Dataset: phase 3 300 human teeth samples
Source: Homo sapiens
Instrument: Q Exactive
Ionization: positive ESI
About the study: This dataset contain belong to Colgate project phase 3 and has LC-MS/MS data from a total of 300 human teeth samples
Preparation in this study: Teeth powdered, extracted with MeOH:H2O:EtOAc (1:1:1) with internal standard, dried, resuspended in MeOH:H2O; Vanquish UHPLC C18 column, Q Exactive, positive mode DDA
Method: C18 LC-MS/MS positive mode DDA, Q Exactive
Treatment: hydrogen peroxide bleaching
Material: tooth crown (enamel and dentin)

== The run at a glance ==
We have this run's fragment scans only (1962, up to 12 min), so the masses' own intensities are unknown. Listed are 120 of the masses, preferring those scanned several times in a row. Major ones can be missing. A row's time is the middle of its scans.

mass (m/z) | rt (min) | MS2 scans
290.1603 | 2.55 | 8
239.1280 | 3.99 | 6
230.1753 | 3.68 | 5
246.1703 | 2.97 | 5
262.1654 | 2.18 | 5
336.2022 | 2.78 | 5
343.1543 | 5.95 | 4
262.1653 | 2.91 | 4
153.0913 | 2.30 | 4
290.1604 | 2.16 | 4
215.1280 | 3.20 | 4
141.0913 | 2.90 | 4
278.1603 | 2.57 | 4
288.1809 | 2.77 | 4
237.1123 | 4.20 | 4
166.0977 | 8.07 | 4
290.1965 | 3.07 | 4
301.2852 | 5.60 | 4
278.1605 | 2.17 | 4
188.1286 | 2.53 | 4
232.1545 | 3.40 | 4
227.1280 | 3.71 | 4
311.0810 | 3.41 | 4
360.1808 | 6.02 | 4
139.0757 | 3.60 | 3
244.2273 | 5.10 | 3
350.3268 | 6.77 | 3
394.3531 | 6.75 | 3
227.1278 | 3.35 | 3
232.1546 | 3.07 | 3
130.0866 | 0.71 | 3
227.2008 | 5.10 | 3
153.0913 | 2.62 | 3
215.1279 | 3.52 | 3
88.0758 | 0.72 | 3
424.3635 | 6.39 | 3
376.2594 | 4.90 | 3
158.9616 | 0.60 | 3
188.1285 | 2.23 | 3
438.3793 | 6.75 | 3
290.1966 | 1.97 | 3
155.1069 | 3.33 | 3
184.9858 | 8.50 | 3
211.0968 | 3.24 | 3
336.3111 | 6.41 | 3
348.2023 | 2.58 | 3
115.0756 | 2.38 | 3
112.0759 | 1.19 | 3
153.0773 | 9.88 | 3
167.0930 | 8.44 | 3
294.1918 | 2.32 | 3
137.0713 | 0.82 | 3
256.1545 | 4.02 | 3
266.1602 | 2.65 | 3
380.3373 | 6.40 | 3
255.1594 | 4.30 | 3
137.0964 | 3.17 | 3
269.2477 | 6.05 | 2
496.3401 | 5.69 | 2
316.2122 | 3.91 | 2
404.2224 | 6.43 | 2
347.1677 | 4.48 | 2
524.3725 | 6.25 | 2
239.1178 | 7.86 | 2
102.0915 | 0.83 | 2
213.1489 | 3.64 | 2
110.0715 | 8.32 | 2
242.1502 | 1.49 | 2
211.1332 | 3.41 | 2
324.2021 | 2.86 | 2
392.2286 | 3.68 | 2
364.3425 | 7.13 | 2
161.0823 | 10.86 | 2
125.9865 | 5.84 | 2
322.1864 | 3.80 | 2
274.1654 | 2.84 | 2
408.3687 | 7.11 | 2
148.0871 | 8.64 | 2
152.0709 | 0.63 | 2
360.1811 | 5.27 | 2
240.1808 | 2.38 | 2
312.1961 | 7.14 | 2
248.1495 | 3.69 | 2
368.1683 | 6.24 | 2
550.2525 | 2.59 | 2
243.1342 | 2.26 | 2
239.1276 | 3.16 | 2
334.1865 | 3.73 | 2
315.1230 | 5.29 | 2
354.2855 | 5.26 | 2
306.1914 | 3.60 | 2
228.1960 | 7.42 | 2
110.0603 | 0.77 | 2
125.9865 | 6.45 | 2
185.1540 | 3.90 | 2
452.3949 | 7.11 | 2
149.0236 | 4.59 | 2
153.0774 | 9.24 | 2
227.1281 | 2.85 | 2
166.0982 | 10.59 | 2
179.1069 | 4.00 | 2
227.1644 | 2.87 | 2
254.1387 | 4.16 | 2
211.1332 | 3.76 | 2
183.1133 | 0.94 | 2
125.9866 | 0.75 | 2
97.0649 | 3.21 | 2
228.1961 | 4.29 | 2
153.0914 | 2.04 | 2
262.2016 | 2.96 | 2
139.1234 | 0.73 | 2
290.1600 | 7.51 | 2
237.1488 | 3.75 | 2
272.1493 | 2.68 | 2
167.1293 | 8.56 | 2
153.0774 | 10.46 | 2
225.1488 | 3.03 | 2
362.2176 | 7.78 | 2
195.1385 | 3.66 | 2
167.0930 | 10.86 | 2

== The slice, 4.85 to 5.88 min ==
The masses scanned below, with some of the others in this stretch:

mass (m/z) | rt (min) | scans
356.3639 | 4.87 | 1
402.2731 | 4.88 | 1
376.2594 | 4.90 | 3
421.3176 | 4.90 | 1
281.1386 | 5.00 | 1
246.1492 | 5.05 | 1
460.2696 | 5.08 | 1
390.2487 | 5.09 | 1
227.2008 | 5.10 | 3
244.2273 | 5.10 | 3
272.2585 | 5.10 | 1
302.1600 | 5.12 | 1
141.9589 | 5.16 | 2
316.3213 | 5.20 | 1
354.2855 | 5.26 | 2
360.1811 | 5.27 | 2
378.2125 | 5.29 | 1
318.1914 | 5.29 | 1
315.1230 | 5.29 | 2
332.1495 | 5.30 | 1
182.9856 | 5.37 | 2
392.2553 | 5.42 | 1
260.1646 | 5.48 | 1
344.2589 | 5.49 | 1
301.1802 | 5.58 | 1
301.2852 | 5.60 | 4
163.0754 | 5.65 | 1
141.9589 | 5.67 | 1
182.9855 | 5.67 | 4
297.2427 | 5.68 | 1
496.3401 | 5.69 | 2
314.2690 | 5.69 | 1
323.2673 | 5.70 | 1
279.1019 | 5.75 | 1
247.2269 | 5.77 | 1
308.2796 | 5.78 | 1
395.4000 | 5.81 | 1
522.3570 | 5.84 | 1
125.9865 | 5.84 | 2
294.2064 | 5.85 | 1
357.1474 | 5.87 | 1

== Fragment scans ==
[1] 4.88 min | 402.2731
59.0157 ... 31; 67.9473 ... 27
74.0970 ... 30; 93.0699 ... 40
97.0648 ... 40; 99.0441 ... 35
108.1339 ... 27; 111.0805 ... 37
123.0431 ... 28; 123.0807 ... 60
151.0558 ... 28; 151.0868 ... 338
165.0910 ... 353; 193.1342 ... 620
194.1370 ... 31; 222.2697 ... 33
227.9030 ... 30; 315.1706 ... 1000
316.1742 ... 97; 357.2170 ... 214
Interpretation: Neutral losses: C2H7N to 357.2170. Fragments with one fitting formula: 151.0868 C8H11N2O+, 123.0807 C8H11O+. Formula: undetermined. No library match.

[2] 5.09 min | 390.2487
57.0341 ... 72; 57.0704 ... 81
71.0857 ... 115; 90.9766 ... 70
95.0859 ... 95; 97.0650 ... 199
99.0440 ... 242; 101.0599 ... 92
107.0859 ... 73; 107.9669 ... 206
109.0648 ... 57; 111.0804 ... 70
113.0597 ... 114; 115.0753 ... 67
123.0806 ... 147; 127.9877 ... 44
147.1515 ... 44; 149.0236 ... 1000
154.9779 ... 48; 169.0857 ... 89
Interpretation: Best ion formula, uncertain: C19H36NO7+.
Peak assignments:
- 169.0857: C9H13O3+
- 149.0236: C8H5O3+
- 123.0806: C8H11O+
- 115.0753: C6H11O2+
- 113.0597: C6H9O2+
- 111.0804: C7H11O+
- 109.0648: C7H9O+
- 107.0859: C8H11+
- 101.0599: C5H9O2+
- 99.0440: C5H7O2+
- 97.0650: C6H9O+
- 95.0859: C7H11+
- 71.0857: C5H11+
- 57.0704: C4H9+
- 57.0341: C3H5O+

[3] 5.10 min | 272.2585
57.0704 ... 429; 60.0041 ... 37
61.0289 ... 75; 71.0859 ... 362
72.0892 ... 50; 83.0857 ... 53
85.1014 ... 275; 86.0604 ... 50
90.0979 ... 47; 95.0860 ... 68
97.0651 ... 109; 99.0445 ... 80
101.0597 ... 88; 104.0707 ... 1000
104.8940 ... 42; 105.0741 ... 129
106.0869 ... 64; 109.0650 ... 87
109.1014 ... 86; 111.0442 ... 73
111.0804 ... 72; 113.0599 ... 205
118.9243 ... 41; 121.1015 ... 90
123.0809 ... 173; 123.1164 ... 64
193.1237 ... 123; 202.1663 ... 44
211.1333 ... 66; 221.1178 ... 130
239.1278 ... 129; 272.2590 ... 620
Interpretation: Composition C16H34NO2+; not identified further. A better scan would help confirm this.
Peak assignments:
- 272.2590: precursor
- 123.1164: C9H15+
- 123.0809: C8H11O+
- 121.1015: C9H13+
- 113.0599: C6H9O2+
- 111.0804: C7H11O+
- 109.1014: C8H13+
- 109.0650: C7H9O+
- 101.0597: C5H9O2+
- 99.0445: C5H7O2+
- 97.0651: C6H9O+
- 95.0860: C7H11+
- 85.1014: C6H13+
- 83.0857: C6H11+
- 71.0859: C5H11+
- 61.0289: C2H5O2+
- 57.0704: C4H9+

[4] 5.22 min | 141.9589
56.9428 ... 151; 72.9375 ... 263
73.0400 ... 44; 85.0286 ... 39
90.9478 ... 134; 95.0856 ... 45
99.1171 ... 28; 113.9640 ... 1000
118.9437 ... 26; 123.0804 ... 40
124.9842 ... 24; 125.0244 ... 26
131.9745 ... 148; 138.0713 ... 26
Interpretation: Reads as inorganic or metal-containing ion.

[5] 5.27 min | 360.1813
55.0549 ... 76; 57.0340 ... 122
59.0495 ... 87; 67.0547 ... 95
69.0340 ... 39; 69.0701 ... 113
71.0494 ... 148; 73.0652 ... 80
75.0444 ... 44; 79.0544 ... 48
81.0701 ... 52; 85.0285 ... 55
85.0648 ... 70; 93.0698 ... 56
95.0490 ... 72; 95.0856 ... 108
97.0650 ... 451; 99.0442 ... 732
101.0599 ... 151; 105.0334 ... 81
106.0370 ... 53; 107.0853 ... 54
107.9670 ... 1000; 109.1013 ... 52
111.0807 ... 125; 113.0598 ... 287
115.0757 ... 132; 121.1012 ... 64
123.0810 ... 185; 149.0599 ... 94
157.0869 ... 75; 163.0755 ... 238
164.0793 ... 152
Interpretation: Composition C20H26NO5+; not identified further. A better scan would help confirm this.
Peak assignments:
- 163.0755: C10H11O2+
- 157.0869: C8H13O3+
- 149.0599: C9H9O2+
- 123.0810: C8H11O+
- 121.1012: C9H13+
- 115.0757: C6H11O2+
- 113.0598: C6H9O2+
- 111.0807: C7H11O+
- 109.1013: C8H13+
- 107.0853: C8H11+
- 105.0334: C7H5O+
- 101.0599: C5H9O2+
- 99.0442: C5H7O2+
- 97.0650: C6H9O+
- 95.0856: C7H11+
- 95.0490: C6H7O+
- 93.0698: C7H9+
- 85.0648: C5H9O+
- 85.0285: C4H5O2+
- 81.0701: C6H9+
- 79.0544: C6H7+
- 75.0444: C3H7O2+
- 73.0652: C4H9O+
- 71.0494: C4H7O+
- 69.0701: C5H9+
- 67.0547: C5H7+
- 59.0495: C3H7O+
- 57.0340: C3H5O+
- 55.0549: C4H7+

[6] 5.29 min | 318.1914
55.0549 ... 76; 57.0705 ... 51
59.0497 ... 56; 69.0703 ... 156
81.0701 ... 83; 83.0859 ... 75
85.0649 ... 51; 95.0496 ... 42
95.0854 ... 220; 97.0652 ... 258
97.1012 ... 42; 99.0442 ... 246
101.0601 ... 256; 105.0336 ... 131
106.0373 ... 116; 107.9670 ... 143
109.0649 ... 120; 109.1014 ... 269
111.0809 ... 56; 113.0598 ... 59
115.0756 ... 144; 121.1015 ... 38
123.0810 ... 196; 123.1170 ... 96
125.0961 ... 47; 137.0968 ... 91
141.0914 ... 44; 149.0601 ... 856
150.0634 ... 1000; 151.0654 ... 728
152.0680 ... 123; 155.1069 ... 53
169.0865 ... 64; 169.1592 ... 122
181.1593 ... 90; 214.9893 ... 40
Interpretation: Ion C15H28NO6+, likely [M+NH4]+ of C15H24O6; structure open. A better scan would help confirm this.
Peak assignments:
- 181.1593: C12H21O+
- 169.1592: C11H21O+
- 169.0865: C9H13O3+
- 155.1069: C9H15O2+
- 149.0601: C9H9O2+
- 141.0914: C8H13O2+
- 137.0968: C9H13O+
- 125.0961: C8H13O+
- 123.1170: C9H15+
- 123.0810: C8H11O+
- 115.0756: C6H11O2+
- 113.0598: C6H9O2+
- 111.0809: C7H11O+
- 109.1014: C8H13+
- 109.0649: C7H9O+
- 105.0336: C7H5O+
- 101.0601: C5H9O2+
- 99.0442: C5H7O2+
- 97.1012: C7H13+
- 97.0652: C6H9O+
- 95.0854: C7H11+
- 95.0496: C6H7O+
- 85.0649: C5H9O+
- 83.0859: C6H11+
- 81.0701: C6H9+
- 69.0703: C5H9+
- 59.0497: C3H7O+
- 57.0705: C4H9+
- 55.0549: C4H7+

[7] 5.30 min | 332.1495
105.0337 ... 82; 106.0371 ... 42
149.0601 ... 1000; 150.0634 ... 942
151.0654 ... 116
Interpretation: Composition C18H22NO5+; not identified further. Much of the strong signal is not assigned to this ion.

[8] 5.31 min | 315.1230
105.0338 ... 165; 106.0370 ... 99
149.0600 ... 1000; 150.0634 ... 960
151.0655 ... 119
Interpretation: Likely Diethylene glycol dibenzoate, O=C(OCCOCCOC(=O)c1ccccc1)c1ccccc1 (C18H18O5, [M+H]+).
Peak assignments:
- 149.0600: C9H9O2+ (*CCOC(=O)c1ccccc1)
- 105.0338: C7H5O+ benzoyl
Chance of each structure for C18H18O5 [M+H]+:
- Diethylene glycol dibenzoate, O=C(OCCOCCOC(=O)c1ccccc1)c1ccccc1 (82%)
- not listed (18%)

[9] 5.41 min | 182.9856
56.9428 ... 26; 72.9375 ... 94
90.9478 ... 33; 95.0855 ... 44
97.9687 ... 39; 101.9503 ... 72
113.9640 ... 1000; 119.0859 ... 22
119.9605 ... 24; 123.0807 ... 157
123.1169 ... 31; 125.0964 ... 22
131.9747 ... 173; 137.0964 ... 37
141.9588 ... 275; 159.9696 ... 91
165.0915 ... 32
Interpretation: Reads as inorganic or metal-containing ion.

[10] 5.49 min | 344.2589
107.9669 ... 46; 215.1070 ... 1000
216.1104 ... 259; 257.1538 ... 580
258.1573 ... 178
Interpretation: Best ion formula, uncertain: C22H34NO2+.
Peak assignments:
- 257.1538: C17H21O2+ (C5H13N lost)
- 215.1070: C14H15O2+

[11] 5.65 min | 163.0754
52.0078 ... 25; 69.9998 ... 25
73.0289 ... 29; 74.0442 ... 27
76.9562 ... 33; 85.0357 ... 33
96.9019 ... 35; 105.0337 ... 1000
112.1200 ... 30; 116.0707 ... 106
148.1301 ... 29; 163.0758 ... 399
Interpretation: Ion C10H11O2+, likely [M+H]+ of C10H10O2; structure open. A better scan would help confirm this.
Peak assignments:
- 163.0758: precursor
- 105.0337: C7H5O+ (C3H6O lost)
Chance of each structure for C10H10O2 [M+H]+:
- Allyl benzoate, C=CCOC(=O)c1ccccc1 (23%)
- Benzoylacetone, CC(=O)CC(=O)c1ccccc1 (9%)
- 1-(7-methoxycyclohepta-1,3,4,6-tetraen-1-yl)ethanone, COC1=CC=C=CC=C1C(C)=O (3%)
- not listed (65%)

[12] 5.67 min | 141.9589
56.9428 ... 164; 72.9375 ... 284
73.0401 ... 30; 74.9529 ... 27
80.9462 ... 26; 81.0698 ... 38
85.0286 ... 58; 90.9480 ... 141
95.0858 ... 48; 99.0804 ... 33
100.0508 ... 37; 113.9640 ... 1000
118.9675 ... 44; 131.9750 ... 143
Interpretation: Reads as inorganic or metal-containing ion.

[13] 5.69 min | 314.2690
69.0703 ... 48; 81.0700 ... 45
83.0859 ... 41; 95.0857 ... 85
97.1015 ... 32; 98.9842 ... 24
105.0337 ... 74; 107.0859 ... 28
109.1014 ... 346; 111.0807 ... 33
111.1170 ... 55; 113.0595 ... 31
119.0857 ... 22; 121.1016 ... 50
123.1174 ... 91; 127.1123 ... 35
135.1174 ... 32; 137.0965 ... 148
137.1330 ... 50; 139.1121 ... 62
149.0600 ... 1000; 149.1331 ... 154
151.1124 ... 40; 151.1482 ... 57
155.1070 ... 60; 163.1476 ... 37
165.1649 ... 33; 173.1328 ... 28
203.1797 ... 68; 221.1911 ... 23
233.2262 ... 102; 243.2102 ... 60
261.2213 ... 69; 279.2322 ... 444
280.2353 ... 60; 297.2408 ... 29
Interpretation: Composition C18H36NO3+; not identified further.
Peak assignments:
- 279.2322: C18H31O2+ (H2O + NH3 lost)
- 261.2213: C18H29O+ (2 H2O + NH3 lost)
- 243.2102: C18H27+
- 233.2262: C17H29+
- 203.1797: C15H23+
- 155.1070: C9H15O2+
- 151.1482: C11H19+
- 149.1331: C11H17+
- 139.1121: C9H15O+
- 137.1330: C10H17+
- 137.0965: C9H13O+
- 123.1174: C9H15+
- 121.1016: C9H13+
- 111.1170: C8H15+
- 109.1014: C8H13+
- 105.0337: C7H5O+
- 95.0857: C7H11+
- 83.0859: C6H11+
- 81.0700: C6H9+
- 69.0703: C5H9+

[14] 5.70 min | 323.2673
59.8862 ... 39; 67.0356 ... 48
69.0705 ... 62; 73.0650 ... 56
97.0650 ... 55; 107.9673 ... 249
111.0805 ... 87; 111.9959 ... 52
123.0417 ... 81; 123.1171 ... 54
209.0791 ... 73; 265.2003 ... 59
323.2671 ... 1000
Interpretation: Composition C17H36N2NaO2+; not identified further. Another ion of the same compound would help confirm this.

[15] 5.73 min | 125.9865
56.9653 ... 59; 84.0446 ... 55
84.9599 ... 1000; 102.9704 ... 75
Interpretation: Probably not a sample metabolite as such: calcium adduct ion, CaC3H4NO2+.

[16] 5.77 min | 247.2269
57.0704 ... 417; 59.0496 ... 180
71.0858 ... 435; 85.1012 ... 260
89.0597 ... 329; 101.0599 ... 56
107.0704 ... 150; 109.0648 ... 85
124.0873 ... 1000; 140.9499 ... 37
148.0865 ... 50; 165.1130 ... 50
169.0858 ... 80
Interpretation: Composition C14H31O3+; not identified further. Class: Organooxygen compounds.
Peak assignments:
- 107.0704: C4H11O3+
- 101.0599: C5H9O2+
- 85.1012: C6H13+
- 71.0858: C5H11+
- 59.0496: C3H7O+
- 57.0704: C4H9+

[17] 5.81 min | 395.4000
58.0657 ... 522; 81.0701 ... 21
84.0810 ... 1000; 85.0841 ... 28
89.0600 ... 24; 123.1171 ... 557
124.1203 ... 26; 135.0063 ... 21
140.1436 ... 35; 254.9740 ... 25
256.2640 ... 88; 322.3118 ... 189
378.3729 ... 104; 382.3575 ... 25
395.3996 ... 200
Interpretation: Likely N-(2,2,6,6-tetramethylpiperidin-4-yl)hexadecanamide, CCCCCCCCCCCCCCCC(=O)NC1CC(C)(C)NC(C)(C)C1 or a close isomer (C25H50N2O, [M+H]+). Class: Fatty Acyls.
Peak assignments:
- 395.3996: precursor
- 378.3729: C25H48NO+ (NH3 lost)
- 322.3118: C21H40NO+ (C4H11N lost)
- 256.2640: C16H34NO+
- 123.1171: C9H15+
- 84.0810: C5H10N+
- 58.0657: C3H8N+

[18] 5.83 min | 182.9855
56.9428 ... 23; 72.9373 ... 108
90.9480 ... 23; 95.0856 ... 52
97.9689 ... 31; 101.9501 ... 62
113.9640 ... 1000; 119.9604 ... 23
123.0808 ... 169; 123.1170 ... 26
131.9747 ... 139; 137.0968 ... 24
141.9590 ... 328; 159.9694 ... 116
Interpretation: Reads as inorganic or metal-containing ion.

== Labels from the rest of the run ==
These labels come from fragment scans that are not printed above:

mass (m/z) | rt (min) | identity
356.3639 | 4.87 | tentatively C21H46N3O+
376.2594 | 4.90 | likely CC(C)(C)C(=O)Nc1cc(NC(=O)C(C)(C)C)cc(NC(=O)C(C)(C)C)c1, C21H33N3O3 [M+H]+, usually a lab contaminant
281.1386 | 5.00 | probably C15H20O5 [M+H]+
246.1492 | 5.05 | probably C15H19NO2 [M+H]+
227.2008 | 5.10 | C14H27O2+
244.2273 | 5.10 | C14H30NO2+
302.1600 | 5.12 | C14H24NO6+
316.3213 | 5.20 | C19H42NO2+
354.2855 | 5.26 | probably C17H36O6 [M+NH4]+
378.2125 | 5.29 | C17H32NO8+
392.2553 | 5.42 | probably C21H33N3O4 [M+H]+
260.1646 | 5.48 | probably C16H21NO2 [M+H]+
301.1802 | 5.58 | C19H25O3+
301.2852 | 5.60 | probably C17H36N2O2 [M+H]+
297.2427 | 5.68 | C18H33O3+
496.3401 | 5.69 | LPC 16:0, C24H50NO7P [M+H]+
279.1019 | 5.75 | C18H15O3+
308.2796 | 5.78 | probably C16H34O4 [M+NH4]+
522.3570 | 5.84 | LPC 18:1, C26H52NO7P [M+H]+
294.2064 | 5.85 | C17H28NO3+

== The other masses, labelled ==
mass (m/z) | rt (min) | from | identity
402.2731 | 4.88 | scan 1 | not assigned
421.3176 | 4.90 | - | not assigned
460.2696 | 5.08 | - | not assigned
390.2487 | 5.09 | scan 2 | tentatively C19H36NO7+
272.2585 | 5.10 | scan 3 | probably C16H34NO2+
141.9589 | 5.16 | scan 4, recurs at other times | probably an inorganic or metal-containing ion (perhaps background, or a peak's tail)
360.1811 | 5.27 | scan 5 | probably C20H26NO5+
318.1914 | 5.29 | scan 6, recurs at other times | probably C15H24O6 [M+NH4]+ (perhaps background, or a peak's tail)
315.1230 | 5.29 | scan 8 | likely Diethylene glycol dibenzoate, C18H18O5 [M+H]+, usually a lab contaminant
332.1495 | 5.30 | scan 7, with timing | probably [M+NH4]+ of the molecule that gives 315.1230 (likely Diethylene glycol dibenzoate), usually a lab contaminant
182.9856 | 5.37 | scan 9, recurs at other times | probably an inorganic or metal-containing ion (perhaps background, or a peak's tail)
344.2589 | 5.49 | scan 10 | tentatively C22H34NO2+
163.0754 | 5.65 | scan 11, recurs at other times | probably C10H10O2 [M+H]+ (perhaps background, or a peak's tail)
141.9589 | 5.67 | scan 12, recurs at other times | probably an inorganic or metal-containing ion (perhaps background, or a peak's tail)
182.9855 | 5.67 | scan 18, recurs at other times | probably an inorganic or metal-containing ion (perhaps background, or a peak's tail)
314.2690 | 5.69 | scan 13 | C18H36NO3+
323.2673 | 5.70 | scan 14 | probably C17H36N2NaO2+
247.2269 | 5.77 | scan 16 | C14H31O3+
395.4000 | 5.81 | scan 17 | likely N-(2,2,6,6-tetramethylpiperidin-4-yl)hexadecanamide or an isomer, C25H50N2O [M+H]+, usually a lab contaminant
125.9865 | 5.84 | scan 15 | probably a calcium adduct ion
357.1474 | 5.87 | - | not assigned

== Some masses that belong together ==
- At 5.29 min, 2 masses probably come from one molecule, likely Diethylene glycol dibenzoate (C18H18O5), usually a lab contaminant: 315.1230 [M+H]+ and 332.1495 [M+NH4]+.